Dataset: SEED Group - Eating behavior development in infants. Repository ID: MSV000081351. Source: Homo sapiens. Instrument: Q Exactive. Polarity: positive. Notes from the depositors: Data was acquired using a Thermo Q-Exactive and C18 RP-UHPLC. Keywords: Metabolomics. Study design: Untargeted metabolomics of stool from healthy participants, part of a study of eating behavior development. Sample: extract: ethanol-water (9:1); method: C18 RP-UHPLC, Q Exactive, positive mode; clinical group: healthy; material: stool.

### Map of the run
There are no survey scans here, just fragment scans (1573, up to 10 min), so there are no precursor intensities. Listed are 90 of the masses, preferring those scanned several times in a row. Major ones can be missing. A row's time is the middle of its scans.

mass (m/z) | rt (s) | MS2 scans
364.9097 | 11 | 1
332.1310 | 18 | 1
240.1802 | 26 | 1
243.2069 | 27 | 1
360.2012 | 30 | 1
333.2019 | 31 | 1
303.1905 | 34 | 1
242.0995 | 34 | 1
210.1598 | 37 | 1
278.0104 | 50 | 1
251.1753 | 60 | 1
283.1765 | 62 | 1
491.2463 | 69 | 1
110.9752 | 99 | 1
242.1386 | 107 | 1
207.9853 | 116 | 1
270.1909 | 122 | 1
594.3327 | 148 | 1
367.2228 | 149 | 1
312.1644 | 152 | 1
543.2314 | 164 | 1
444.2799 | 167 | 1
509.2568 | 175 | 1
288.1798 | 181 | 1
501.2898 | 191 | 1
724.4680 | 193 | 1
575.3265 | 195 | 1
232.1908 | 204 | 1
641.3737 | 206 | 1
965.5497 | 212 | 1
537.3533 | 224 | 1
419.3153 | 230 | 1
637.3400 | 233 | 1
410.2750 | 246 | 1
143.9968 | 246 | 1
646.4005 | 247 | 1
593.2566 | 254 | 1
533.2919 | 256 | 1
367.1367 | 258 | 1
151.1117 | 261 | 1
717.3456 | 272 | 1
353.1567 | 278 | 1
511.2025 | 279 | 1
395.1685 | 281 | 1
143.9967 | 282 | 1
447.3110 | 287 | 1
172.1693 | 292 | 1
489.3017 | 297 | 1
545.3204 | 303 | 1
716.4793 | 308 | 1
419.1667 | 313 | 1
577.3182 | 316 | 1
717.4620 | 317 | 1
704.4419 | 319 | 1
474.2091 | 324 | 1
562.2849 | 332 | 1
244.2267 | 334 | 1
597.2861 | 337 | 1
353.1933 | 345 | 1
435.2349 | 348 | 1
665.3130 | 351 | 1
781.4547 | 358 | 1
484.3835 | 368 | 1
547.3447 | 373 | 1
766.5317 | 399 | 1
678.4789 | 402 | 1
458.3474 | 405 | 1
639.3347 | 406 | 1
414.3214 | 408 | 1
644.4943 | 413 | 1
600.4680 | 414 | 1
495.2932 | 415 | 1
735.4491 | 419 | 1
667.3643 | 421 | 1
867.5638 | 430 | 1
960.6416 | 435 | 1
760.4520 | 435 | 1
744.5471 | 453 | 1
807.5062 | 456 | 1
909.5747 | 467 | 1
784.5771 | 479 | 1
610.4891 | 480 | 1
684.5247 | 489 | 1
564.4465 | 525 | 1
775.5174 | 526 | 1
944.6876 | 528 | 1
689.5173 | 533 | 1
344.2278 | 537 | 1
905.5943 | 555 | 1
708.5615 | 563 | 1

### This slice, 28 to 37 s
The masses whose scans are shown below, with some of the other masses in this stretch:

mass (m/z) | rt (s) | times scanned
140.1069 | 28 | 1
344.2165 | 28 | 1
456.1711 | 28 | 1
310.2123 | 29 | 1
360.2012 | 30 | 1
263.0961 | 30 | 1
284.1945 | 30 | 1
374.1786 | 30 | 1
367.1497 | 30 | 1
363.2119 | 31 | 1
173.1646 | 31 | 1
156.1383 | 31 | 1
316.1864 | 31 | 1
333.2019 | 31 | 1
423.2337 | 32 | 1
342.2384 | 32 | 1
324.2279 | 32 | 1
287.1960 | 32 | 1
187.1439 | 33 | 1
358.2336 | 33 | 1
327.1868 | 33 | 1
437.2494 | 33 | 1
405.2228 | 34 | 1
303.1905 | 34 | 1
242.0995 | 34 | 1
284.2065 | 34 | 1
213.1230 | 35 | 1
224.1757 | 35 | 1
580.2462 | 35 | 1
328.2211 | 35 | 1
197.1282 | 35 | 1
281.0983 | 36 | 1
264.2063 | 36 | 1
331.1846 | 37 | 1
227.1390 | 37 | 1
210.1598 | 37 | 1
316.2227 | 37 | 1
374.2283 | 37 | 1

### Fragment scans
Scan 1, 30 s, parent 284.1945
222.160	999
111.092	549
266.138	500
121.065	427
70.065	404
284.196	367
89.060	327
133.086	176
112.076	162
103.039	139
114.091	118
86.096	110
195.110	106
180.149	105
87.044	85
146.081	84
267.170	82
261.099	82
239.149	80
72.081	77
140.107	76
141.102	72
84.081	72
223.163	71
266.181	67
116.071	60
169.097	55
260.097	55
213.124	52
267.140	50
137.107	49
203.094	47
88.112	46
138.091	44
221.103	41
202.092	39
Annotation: By mass alone: 146.081 C6H12NO3+, 116.071 C5H10NO2+, 114.091 C6H12NO+, 103.039 C4H7O3+, 89.060 C4H9O2+, 87.044 C4H7O2+, 86.096 C5H12N+, 84.081 C5H10N+, 72.081 C4H10N+, 70.065 C4H8N+. Possible markers: 89.060 (polyethylene glycol unit), 70.065 (proline immonium).

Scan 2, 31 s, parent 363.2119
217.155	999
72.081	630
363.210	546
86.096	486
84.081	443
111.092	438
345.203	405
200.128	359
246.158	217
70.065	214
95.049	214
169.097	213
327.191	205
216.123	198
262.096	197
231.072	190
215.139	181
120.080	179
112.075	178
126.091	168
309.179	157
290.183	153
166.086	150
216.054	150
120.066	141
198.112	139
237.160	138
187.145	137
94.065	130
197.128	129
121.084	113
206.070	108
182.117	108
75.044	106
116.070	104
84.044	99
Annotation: Tentative composition C16H31N2O7+. Estimated probability 0.50.
Peaks:
m/z 70.065 C4H8N+
m/z 72.081 C4H10N+
m/z 75.044 C3H7O2+
m/z 84.044 C4H6NO+
m/z 84.081 C5H10N+
m/z 86.096 C5H12N+
m/z 94.065 C6H8N+
m/z 95.049 C6H7O+
m/z 111.092 C6H11N2+
m/z 112.075 C6H10NO+
m/z 116.070 C5H10NO2+
m/z 120.066 C4H10NO3+
m/z 120.080 C8H10N+
m/z 126.091 C7H12NO+
m/z 166.086 C9H12NO2+
m/z 169.097 C8H13N2O2+
m/z 182.117 C10H16NO2+
m/z 187.145 C9H19N2O2+
m/z 197.128 C10H17N2O2+
m/z 198.112 C10H16NO3+
m/z 200.128 C10H18NO3+
m/z 215.139 C10H19N2O3+
m/z 216.123 C10H18NO4+
m/z 217.155 C10H21N2O3+
m/z 237.160 C13H21N2O2+
m/z 327.191 C16H27N2O5+ (loss of 2 H2O)
m/z 345.203 C16H29N2O6+ (loss of H2O)
m/z 363.210 precursor

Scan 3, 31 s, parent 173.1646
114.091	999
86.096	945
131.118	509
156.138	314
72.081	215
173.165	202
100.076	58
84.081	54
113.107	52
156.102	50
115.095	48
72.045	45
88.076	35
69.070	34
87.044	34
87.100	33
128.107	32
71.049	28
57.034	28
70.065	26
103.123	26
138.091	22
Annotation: The ion is C9H21N2O+. Estimated probability 1.00.
Peaks:
m/z 72.045 C3H6NO+
m/z 72.081 C4H10N+
m/z 84.081 C5H10N+ (loss of C4H11NO)
m/z 86.096 C5H12N+ (loss of C4H9NO)
m/z 100.076 C5H10NO+ (loss of C4H11N)
m/z 113.107 C6H13N2+ (loss of C3H8O)
m/z 114.091 C6H12NO+ (loss of C3H9N)
m/z 131.118 C6H15N2O+ (loss of C3H6)
m/z 156.138 C9H18NO+ (loss of NH3)
m/z 173.165 precursor

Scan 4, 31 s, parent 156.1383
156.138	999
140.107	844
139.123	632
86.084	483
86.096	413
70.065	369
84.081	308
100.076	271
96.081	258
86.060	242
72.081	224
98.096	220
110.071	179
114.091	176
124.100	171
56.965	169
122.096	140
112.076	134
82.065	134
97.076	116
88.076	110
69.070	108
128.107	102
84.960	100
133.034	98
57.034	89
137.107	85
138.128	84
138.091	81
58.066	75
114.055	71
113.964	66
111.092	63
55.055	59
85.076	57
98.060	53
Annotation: The ion is C9H18NO+. May be an in-source fragment. Estimated probability 0.97.
Peaks:
m/z 55.055 C4H7+
m/z 57.034 C3H5O+ (loss of C6H13N)
m/z 58.066 C3H8N+ (loss of C6H10O)
m/z 69.070 C5H9+ (loss of C4H9NO)
m/z 70.065 C4H8N+ (loss of C5H10O)
m/z 72.081 C4H10N+ (loss of C5H8O)
m/z 82.065 C5H8N+ (loss of C4H10O)
m/z 84.081 C5H10N+ (loss of C4H8O)
m/z 86.060 C4H8NO+ (loss of C5H10)
m/z 86.096 C5H12N+ (loss of C4H6O)
m/z 88.076 C4H10NO+ (loss of C5H8)
m/z 96.081 C6H10N+ (loss of C3H8O)
m/z 98.060 C5H8NO+ (loss of C4H10)
m/z 98.096 C6H12N+ (loss of C3H6O)
m/z 100.076 C5H10NO+ (loss of C4H8)
m/z 112.076 C6H10NO+ (loss of C3H8)
m/z 114.091 C6H12NO+ (loss of C3H6)
m/z 122.096 C8H12N+
m/z 128.107 C7H14NO+ (loss of C2H4)
m/z 138.128 C9H16N+ (loss of H2O)
m/z 140.107 C8H14NO+ (loss of CH4)
m/z 156.138 precursor

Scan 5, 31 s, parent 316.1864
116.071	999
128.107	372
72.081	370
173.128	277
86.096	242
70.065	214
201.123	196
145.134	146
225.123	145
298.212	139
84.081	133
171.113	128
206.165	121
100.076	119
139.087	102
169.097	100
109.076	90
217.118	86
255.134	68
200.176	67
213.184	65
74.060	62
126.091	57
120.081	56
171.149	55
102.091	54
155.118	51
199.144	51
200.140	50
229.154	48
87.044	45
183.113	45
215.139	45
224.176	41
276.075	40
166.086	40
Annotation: Ion C14H26N3O5+, likely [M+H]+ of C14H25N3O5; structure open. Estimated probability 1.00.
Structure candidates for C14H25N3O5 [M+H]+, most likely first:
Val-Thr-Pro, CC(C)C(N)C(=O)NC(C(=O)N1CCCC1C(=O)O)C(C)O 0.08
Thr-Val-Pro, CC(C)C(NC(=O)C(N)C(C)O)C(=O)N1CCCC1C(=O)O 0.05
other 0.87
Peaks:
m/z 70.065 C4H8N+
m/z 72.081 C4H10N+
m/z 74.060 C3H8NO+
m/z 84.081 C5H10N+
m/z 86.096 C5H12N+
m/z 87.044 C4H7O2+
m/z 100.076 C5H10NO+
m/z 102.091 C5H12NO+
m/z 109.076 C6H9N2+
m/z 116.071 C5H10NO2+
m/z 120.081 C8H10N+
m/z 126.091 C7H12NO+
m/z 128.107 C7H14NO+
m/z 139.087 C7H11N2O+
m/z 145.134 C7H17N2O+
m/z 155.118 C8H15N2O+
m/z 166.086 C9H12NO2+
m/z 169.097 C8H13N2O2+
m/z 171.113 C8H15N2O2+
m/z 171.149 C9H19N2O+
m/z 173.128 C8H17N2O2+
m/z 183.113 C9H15N2O2+
m/z 199.144 C10H19N2O2+
m/z 200.176 C10H22N3O+
m/z 201.123 C9H17N2O3+
m/z 206.165 C12H20N3+
m/z 215.139 C10H19N2O3+
m/z 217.118 C9H17N2O4+ (loss of C5H9NO)
m/z 224.176 C12H22N3O+ (loss of C2H4O4)
m/z 225.123 C11H17N2O3+ (loss of C3H9NO2)
m/z 229.154 C11H21N2O3+ (loss of C3H5NO2)
m/z 255.134 C12H19N2O4+ (loss of C2H7NO)

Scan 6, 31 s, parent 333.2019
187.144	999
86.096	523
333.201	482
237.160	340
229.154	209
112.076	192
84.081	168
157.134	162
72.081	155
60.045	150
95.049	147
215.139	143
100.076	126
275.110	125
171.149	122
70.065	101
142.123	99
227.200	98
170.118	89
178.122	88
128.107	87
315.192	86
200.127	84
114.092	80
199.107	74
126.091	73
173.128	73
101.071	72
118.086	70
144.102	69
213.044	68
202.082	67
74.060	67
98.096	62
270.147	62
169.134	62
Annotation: Tentative composition C15H29N2O6+. May be an in-source fragment. Estimated probability 0.61.
Peaks:
m/z 60.045 C2H6NO+
m/z 70.065 C4H8N+
m/z 72.081 C4H10N+
m/z 74.060 C3H8NO+
m/z 84.081 C5H10N+
m/z 86.096 C5H12N+
m/z 95.049 C6H7O+
m/z 98.096 C6H12N+
m/z 100.076 C5H10NO+
m/z 101.071 C4H9N2O+
m/z 112.076 C6H10NO+
m/z 114.092 C6H12NO+
m/z 118.086 C5H12NO2+
m/z 126.091 C7H12NO+
m/z 128.107 C7H14NO+
m/z 142.123 C8H16NO+
m/z 144.102 C7H14NO2+
m/z 157.134 C8H17N2O+
m/z 169.134 C9H17N2O+
m/z 170.118 C9H16NO2+
m/z 171.149 C9H19N2O+
m/z 173.128 C8H17N2O2+
m/z 178.122 C11H16NO+
m/z 187.144 C9H19N2O2+
m/z 199.107 C9H15N2O3+
m/z 200.127 C10H18NO3+
m/z 215.139 C10H19N2O3+
m/z 227.200 C14H27O2+
m/z 229.154 C11H21N2O3+
m/z 237.160 C13H21N2O2+
m/z 315.192 C15H27N2O5+ (loss of H2O)
m/z 333.201 precursor

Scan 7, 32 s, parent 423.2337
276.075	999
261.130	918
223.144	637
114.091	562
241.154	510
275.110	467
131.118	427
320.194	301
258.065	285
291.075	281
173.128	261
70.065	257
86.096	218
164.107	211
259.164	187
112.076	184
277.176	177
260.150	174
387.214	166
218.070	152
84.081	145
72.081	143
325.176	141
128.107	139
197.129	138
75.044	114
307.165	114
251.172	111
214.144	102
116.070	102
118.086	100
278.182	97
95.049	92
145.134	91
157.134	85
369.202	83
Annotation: Neutral losses: 2 H2O to 387.214, C6H10O4 to 277.176. By mass alone: 173.128 C8H17N2O2+, 164.107 C10H14NO+, 157.134 C8H17N2O+, 145.134 C7H17N2O+, 131.118 C6H15N2O+, 128.107 C7H14NO+, 118.086 C5H12NO2+, 116.070 C5H10NO2+, 114.091 C6H12NO+, 112.076 C6H10NO+, 95.049 C6H7O+, 86.096 C5H12N+, 84.081 C5H10N+, 75.044 C3H7O2+, 72.081 C4H10N+, 70.065 C4H8N+. Possible markers: 86.096 (leucine or isoleucine immonium), 70.065 (proline immonium).

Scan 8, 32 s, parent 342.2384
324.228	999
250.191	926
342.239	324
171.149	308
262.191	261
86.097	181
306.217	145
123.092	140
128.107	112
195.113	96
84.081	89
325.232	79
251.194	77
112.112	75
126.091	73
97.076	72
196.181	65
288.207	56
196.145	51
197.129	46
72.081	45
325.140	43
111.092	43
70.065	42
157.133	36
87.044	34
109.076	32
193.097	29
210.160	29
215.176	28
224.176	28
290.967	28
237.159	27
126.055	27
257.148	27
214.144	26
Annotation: Ion C17H32N3O4+, likely [M+H]+ of C17H31N3O4; structure open. Estimated probability 0.84.
Peaks:
m/z 70.065 C4H8N+
m/z 72.081 C4H10N+
m/z 84.081 C5H10N+
m/z 86.097 C5H12N+
m/z 97.076 C5H9N2+
m/z 111.092 C6H11N2+
m/z 112.112 C7H14N+
m/z 123.092 C7H11N2+
m/z 126.091 C7H12NO+
m/z 128.107 C7H14NO+
m/z 171.149 C9H19N2O+
m/z 195.113 C10H15N2O2+
m/z 196.145 C10H18N3O+
m/z 196.181 C11H22N3+
m/z 197.129 C10H17N2O2+
m/z 250.191 C14H24N3O+ (loss of C3H8O3)
m/z 262.191 C15H24N3O+
m/z 288.207 C17H26N3O+ (loss of 3 H2O)
m/z 306.217 C17H28N3O2+ (loss of 2 H2O)
m/z 324.228 C17H30N3O3+ (loss of H2O)
m/z 342.239 precursor

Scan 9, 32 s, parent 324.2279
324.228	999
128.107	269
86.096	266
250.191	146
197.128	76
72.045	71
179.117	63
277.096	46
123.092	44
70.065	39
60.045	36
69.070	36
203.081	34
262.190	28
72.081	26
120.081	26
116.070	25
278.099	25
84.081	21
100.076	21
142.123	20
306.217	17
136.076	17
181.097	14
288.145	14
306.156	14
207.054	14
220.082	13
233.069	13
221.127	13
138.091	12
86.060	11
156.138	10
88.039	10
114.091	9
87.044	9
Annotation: Elutes with scan 8, and together they fit one molecule, C17H31N3O4, as [M+H]+ there and [M+H-H2O]+ here. The ion is then C17H30N3O3+.
Peaks:
m/z 60.045 C2H6NO+
m/z 69.070 C5H9+
m/z 70.065 C4H8N+
m/z 72.045 C3H6NO+
m/z 72.081 C4H10N+
m/z 84.081 C5H10N+
m/z 86.060 C4H8NO+
m/z 86.096 C5H12N+
m/z 100.076 C5H10NO+
m/z 116.070 C5H10NO2+
m/z 120.081 C8H10N+
m/z 123.092 C7H11N2+
m/z 128.107 C7H14NO+
m/z 136.076 C8H10NO+
m/z 138.091 C8H12NO+
m/z 142.123 C8H16NO+
m/z 179.117 C10H15N2O+
m/z 181.097 C9H13N2O2+
m/z 197.128 C10H17N2O2+
m/z 250.191 C14H24N3O+ (loss of C3H6O2)
m/z 306.217 C17H28N3O2+ (loss of H2O)
m/z 324.228 precursor

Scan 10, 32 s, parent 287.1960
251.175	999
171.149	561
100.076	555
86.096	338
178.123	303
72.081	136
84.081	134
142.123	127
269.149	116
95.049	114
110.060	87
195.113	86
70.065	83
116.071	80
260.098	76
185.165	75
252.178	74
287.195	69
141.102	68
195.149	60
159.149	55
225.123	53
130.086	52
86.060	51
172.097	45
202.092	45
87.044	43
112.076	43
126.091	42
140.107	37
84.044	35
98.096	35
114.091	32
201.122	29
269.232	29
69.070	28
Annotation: Ion C14H27N2O4+, likely [M+H]+ of C14H26N2O4; structure open. Estimated probability 0.81.
Peaks:
m/z 70.065 C4H8N+
m/z 72.081 C4H10N+
m/z 84.081 C5H10N+
m/z 86.060 C4H8NO+
m/z 86.096 C5H12N+
m/z 87.044 C4H7O2+
m/z 95.049 C6H7O+
m/z 100.076 C5H10NO+
m/z 110.060 C6H8NO+
m/z 112.076 C6H10NO+
m/z 116.071 C5H10NO2+
m/z 126.091 C7H12NO+
m/z 130.086 C6H12NO2+
m/z 141.102 C7H13N2O+
m/z 142.123 C8H16NO+
m/z 159.149 C8H19N2O+
m/z 171.149 C9H19N2O+
m/z 172.097 C8H14NO3+
m/z 178.123 C11H16NO+
m/z 185.165 C10H21N2O+
m/z 195.149 C11H19N2O+ (loss of C3H8O3)
m/z 225.123 C11H17N2O3+
m/z 251.175 C14H23N2O2+ (loss of 2 H2O)
m/z 287.195 precursor

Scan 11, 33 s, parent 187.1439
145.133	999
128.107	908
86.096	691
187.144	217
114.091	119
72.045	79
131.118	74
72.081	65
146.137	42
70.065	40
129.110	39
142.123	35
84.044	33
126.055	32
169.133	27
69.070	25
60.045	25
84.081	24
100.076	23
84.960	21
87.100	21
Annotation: N-(5-acetamidopentyl)acetamide, C9H18N2O2, [M+H]+, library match (level 2). SMILES CC(=O)NCCCCCNC(C)=O.
Peaks:
m/z 60.045 C2H6NO+
m/z 69.070 C5H9+
m/z 72.045 C3H6NO+
m/z 72.081 C4H10N+
m/z 86.096 C5H12N+
m/z 114.091 C6H12NO+ (*CCCCNC(C)=O)
m/z 128.107 C7H14NO+ (*CCCCCNC(C)=O)
m/z 131.118 C6H15N2O+ (loss of C3H4O)
m/z 145.133 C7H17N2O+ (loss of C2H2O)
m/z 169.133 C9H17N2O+ (loss of H2O)
m/z 187.144 precursor

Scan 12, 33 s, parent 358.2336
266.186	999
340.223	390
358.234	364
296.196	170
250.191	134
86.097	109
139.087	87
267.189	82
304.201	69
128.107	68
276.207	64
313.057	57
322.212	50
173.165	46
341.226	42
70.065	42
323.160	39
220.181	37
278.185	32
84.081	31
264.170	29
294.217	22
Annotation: Tentative composition C17H32N3O5+. Estimated probability 0.59.
Peaks:
m/z 70.065 C4H8N+
m/z 86.097 C5H12N+
m/z 128.107 C7H14NO+
m/z 139.087 C7H11N2O+
m/z 173.165 C9H21N2O+
m/z 250.191 C14H24N3O+
m/z 266.186 C14H24N3O2+ (loss of C3H8O3)
m/z 276.207 C16H26N3O+
m/z 296.196 C15H26N3O3+ (loss of C2H6O2)
m/z 304.201 C17H26N3O2+ (loss of 3 H2O)
m/z 322.212 C17H28N3O3+ (loss of 2 H2O)
m/z 340.223 C17H30N3O4+ (loss of H2O)
m/z 358.234 precursor

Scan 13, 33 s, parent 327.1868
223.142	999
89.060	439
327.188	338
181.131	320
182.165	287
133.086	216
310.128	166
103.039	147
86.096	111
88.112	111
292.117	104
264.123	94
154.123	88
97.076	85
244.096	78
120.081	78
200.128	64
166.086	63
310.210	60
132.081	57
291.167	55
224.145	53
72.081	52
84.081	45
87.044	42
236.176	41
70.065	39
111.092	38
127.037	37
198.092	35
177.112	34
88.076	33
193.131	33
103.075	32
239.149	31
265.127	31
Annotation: By mass alone: 154.123 C9H16NO+, 132.081 C9H10N+, 120.081 C8H10N+, 103.039 C4H7O3+, 97.076 C5H9N2+, 89.060 C4H9O2+, 88.112 C5H14N+, 86.096 C5H12N+, 72.081 C4H10N+. Possible markers: 89.060 (polyethylene glycol unit).

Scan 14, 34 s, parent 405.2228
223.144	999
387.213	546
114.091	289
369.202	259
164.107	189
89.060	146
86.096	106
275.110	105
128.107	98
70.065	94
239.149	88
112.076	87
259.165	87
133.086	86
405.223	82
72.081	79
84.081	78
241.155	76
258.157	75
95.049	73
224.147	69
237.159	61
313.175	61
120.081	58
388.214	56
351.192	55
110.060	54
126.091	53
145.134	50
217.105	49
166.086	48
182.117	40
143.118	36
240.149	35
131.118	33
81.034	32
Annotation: Level 4: C18H32N2O8 | [M+H]+.
Peaks:
m/z 70.065 C4H8N+
m/z 72.081 C4H10N+
m/z 84.081 C5H10N+
m/z 86.096 C5H12N+
m/z 89.060 C4H9O2+
m/z 95.049 C6H7O+
m/z 110.060 C6H8NO+
m/z 112.076 C6H10NO+
m/z 114.091 C6H12NO+
m/z 120.081 C8H10N+
m/z 126.091 C7H12NO+
m/z 128.107 C7H14NO+
m/z 145.134 C7H17N2O+
m/z 164.107 C10H14NO+
m/z 166.086 C9H12NO2+
m/z 223.144 C12H19N2O2+
m/z 237.159 C13H21N2O2+
m/z 239.149 C10H23O6+
m/z 241.155 C12H21N2O3+
m/z 259.165 C12H23N2O4+
m/z 313.175 C15H25N2O5+ (loss of C3H8O3)
m/z 351.192 C18H27N2O5+ (loss of 3 H2O)
m/z 369.202 C18H29N2O6+ (loss of 2 H2O)
m/z 387.213 C18H31N2O7+ (loss of H2O)
m/z 405.223 precursor

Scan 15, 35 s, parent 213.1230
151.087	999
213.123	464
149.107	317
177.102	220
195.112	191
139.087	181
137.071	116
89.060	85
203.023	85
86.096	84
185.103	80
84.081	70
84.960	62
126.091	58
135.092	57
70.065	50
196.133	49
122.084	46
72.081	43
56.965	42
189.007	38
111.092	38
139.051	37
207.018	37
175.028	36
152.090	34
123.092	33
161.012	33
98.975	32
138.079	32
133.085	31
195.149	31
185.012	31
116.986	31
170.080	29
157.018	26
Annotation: Ion C10H17N2O3+, likely [M+H]+ of C10H16N2O3; structure open. Estimated probability 0.97.
Peaks:
m/z 70.065 C4H8N+
m/z 72.081 C4H10N+
m/z 84.081 C5H10N+
m/z 86.096 C5H12N+
m/z 89.060 C4H9O2+
m/z 126.091 C7H12NO+ (loss of C3H5NO2)
m/z 135.092 C8H11N2+ (loss of C2H6O3)
m/z 137.071 C7H9N2O+ (loss of C3H8O2)
m/z 139.087 C7H11N2O+ (loss of C3H6O2)
m/z 149.107 C9H13N2+ (loss of CH2O2 + H2O)
m/z 151.087 C8H11N2O+ (loss of C2H6O2)
m/z 177.102 C10H13N2O+ (loss of 2 H2O)
m/z 213.123 precursor

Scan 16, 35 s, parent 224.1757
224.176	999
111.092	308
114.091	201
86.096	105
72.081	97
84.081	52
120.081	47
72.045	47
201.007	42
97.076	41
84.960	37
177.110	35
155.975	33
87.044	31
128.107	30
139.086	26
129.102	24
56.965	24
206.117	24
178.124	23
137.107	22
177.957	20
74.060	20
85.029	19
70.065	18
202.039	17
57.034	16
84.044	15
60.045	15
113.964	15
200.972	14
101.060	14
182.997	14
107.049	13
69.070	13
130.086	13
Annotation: The ion is C12H22N3O+. Estimated probability 0.97.
Peaks:
m/z 57.034 C3H5O+
m/z 60.045 C2H6NO+
m/z 69.070 C5H9+
m/z 70.065 C4H8N+
m/z 72.045 C3H6NO+
m/z 72.081 C4H10N+
m/z 74.060 C3H8NO+
m/z 84.044 C4H6NO+
m/z 84.081 C5H10N+
m/z 86.096 C5H12N+
m/z 97.076 C5H9N2+
m/z 107.049 C7H7O+
m/z 111.092 C6H11N2+
m/z 114.091 C6H12NO+
m/z 120.081 C8H10N+
m/z 128.107 C7H14NO+ (loss of C5H8N2)
m/z 129.102 C6H13N2O+ (loss of C6H9N)
m/z 137.107 C8H13N2+ (loss of C4H9NO)
m/z 139.086 C7H11N2O+ (loss of C5H11N)
m/z 224.176 precursor

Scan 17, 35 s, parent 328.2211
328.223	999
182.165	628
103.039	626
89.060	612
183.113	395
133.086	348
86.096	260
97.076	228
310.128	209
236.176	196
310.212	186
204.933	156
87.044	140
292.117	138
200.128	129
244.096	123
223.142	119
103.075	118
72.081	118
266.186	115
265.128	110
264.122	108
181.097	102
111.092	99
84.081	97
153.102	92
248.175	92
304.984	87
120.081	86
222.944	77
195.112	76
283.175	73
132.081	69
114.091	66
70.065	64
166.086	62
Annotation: Neutral losses: H2O to 310.212. By mass alone: 120.081 C8H10N+, 114.091 C6H12NO+, 111.092 C6H11N2+, 103.075 C5H11O2+, 103.039 C4H7O3+, 97.076 C5H9N2+, 89.060 C4H9O2+, 87.044 C4H7O2+, 86.096 C5H12N+, 84.081 C5H10N+, 72.081 C4H10N+, 70.065 C4H8N+. Possible markers: 89.060 (polyethylene glycol unit), 86.096 (leucine or isoleucine immonium), 84.081 (lysine or pipecolate immonium).

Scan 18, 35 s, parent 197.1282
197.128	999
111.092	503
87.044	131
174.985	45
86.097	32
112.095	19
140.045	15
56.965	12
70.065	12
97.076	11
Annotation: The ion is C10H17N2O2+. Estimated probability 1.00.
Peaks:
m/z 86.097 C5H12N+
m/z 87.044 C4H7O2+
m/z 111.092 C6H11N2+ (loss of C4H6O2)
m/z 197.128 precursor

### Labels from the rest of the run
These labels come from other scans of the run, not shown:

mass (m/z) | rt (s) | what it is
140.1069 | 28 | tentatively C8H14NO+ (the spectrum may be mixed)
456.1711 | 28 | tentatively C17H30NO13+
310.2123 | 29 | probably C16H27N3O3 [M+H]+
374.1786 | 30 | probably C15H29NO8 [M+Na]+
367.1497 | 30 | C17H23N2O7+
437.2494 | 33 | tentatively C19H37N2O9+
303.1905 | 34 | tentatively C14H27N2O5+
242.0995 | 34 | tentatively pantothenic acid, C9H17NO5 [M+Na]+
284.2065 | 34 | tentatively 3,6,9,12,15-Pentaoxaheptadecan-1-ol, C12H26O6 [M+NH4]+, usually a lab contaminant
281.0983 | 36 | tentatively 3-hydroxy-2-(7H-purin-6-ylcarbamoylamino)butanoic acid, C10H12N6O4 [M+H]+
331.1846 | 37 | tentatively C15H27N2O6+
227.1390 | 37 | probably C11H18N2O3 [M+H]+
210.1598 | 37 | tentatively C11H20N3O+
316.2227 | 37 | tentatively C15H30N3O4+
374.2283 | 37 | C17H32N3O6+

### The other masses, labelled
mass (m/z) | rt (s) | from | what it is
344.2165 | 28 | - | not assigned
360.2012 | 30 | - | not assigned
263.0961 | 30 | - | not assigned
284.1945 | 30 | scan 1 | not assigned
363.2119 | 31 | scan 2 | tentatively C16H31N2O7+
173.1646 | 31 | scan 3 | C9H21N2O+
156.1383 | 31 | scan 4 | C9H18NO+
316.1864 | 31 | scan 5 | probably C14H25N3O5 [M+H]+
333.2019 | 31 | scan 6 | tentatively C15H29N2O6+
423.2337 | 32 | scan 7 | not assigned
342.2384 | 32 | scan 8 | probably C17H31N3O4 [M+H]+
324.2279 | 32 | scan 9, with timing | probably [M+H-H2O]+ of the molecule that gives 342.2384 (C17H31N3O4)
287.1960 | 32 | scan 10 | probably C14H26N2O4 [M+H]+
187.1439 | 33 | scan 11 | putatively N-(5-acetamidopentyl)acetamide, C9H18N2O2 [M+H]+
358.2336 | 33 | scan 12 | tentatively C17H32N3O5+
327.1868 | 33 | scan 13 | not assigned
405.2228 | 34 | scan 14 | probably C18H32N2O8 [M+H]+
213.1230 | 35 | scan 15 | probably C10H16N2O3 [M+H]+
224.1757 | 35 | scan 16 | C12H22N3O+
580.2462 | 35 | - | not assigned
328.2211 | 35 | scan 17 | not assigned
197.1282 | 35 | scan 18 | C10H17N2O2+
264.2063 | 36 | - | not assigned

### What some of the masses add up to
- At 32 s, 2 masses probably come from one molecule, C17H31N3O4: 342.2384 [M+H]+ and 324.2279 [M+H-H2O]+.